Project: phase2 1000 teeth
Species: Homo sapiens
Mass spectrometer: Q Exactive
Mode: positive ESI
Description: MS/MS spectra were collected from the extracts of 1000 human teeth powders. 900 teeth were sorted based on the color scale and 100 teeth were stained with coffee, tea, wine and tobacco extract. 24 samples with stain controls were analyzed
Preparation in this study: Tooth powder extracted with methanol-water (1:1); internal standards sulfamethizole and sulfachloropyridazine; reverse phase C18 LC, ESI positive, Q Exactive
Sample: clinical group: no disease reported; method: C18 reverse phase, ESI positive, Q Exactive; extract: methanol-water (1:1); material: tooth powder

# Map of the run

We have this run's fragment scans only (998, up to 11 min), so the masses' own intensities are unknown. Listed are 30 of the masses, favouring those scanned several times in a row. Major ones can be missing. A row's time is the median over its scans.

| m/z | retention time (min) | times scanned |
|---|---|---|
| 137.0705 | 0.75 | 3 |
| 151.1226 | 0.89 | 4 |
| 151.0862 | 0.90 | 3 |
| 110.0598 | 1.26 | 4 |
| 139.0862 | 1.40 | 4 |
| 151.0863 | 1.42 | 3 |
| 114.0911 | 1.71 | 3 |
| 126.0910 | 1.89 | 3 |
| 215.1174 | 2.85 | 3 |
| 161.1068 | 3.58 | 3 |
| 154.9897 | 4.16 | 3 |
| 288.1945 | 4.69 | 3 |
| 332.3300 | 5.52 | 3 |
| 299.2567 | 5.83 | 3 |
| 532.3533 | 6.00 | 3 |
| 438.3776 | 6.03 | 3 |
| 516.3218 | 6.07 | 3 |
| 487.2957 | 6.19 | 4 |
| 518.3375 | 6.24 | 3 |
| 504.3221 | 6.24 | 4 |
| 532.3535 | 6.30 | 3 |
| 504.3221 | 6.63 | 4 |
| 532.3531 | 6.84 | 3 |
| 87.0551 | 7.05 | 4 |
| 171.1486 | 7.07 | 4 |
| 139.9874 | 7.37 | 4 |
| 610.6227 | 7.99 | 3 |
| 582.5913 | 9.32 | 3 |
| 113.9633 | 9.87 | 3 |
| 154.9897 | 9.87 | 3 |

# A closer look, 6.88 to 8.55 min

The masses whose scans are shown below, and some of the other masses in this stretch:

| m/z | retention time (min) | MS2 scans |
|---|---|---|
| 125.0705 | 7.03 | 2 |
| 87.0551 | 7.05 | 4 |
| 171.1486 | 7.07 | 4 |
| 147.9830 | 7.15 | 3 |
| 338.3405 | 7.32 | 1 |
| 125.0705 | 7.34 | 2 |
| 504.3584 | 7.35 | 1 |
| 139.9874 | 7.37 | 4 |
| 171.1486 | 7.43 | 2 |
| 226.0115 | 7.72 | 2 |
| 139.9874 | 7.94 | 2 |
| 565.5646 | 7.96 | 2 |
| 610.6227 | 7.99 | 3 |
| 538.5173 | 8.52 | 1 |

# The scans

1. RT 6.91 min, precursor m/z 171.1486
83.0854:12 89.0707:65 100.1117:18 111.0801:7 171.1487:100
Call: C9H19N2O+; most likely C9H18N2O as [M+H]+. No structure assigned. Confidence 0.96.
Possible structures for C9H18N2O [M+H]+ (probability):
- 0.23 1-Cyclohexyl-3-ethylurea, CCNC(=O)NC1CCCCC1
- 0.07 2-amino-N-cyclohexylpropanamide, CC(N)C(=O)NC1CCCCC1
- 0.70 none of these
Peak assignments:
- 171.1487 C9H19N2O+ precursor
- 111.0801 C7H11O+
- 100.1117 C6H14N+
- 89.0707 C3H9N2O+
- 83.0854 C6H11+

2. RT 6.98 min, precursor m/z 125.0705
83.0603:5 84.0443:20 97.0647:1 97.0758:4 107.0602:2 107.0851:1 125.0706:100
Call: The ion is C6H9N2O+. Confidence 1.00.
Peak assignments:
- 125.0706 C6H9N2O+ precursor
- 107.0602 C6H7N2+
- 97.0758 C5H9N2+
- 84.0443 C4H6NO+
- 83.0603 C4H7N2+

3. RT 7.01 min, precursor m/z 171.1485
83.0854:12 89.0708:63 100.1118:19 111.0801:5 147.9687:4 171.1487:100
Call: C9H19N2O+; most likely C9H18N2O as [M+H]+. No structure assigned. Confidence 0.96.
Possible structures for C9H18N2O [M+H]+ (probability):
- 0.23 1-Cyclohexyl-3-ethylurea, CCNC(=O)NC1CCCCC1
- 0.07 2-amino-N-cyclohexylpropanamide, CC(N)C(=O)NC1CCCCC1
- 0.70 none of these
Peak assignments:
- 171.1487 C9H19N2O+ precursor
- 111.0801 C7H11O+
- 100.1118 C6H14N+
- 89.0708 C3H9N2O+
- 83.0854 C6H11+

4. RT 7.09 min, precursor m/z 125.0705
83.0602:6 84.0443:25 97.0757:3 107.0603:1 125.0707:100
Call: The ion is C6H9N2O+. Confidence 1.00.
Peak assignments:
- 125.0707 C6H9N2O+ precursor
- 107.0603 C6H7N2+
- 97.0757 C5H9N2+
- 84.0443 C4H6NO+
- 83.0602 C4H7N2+

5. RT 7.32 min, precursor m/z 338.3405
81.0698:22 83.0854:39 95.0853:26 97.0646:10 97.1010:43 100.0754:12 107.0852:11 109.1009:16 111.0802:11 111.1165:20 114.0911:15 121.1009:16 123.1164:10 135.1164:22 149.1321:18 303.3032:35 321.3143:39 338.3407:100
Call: Lipid FA 22:1 amide (C22H43NO, [M+H]+), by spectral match. The chain is known only by its carbons and double bonds.
Peak assignments:
- 338.3407 C22H44NO+ precursor
- 321.3143 C22H41O+
- 303.3032 C22H39+
- 149.1321 C11H17+
- 135.1164 C10H15+
- 123.1164 C9H15+
- 121.1009 C9H13+
- 114.0911 C6H12NO+
- 111.1165 C8H15+
- 111.0802 C7H11O+
- 109.1009 C8H13+
- 107.0852 C8H11+
- 100.0754 C5H10NO+
- 97.1010 C7H13+
- 97.0646 C6H9O+
- 95.0853 C7H11+
- 83.0854 C6H11+
- 81.0698 C6H9+

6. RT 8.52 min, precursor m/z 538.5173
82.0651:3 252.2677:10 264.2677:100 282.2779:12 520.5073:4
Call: Fragments are those of a ceramide. Mass fits Cer 18:1;O2/16:0, C34H67NO3, as [M+H]+. Double-bond positions are not determined.
Peak assignments:
- 520.5073 C34H66NO2+
- 282.2779 C18H36NO+
- 264.2677 C18H34N+
- 252.2677 C17H34N+

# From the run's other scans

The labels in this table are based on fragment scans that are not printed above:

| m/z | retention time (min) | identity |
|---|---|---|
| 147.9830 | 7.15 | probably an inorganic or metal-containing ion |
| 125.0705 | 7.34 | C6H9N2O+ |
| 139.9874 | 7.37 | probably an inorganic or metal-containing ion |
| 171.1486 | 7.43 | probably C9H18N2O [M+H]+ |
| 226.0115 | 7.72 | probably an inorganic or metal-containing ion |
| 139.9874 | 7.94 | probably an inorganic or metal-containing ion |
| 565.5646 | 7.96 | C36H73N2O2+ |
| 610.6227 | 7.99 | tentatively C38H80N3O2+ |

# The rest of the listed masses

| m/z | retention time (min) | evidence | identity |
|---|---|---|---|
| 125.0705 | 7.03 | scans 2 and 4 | C6H9N2O+ |
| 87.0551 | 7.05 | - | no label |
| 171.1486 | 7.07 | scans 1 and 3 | probably C9H18N2O [M+H]+ |
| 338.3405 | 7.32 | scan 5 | putatively FA 22:1 amide, C22H43NO [M+H]+, usually a lab contaminant |
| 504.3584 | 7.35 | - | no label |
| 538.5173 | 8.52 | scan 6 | Cer 18:1;O2/16:0, C34H67NO3 [M+H]+ |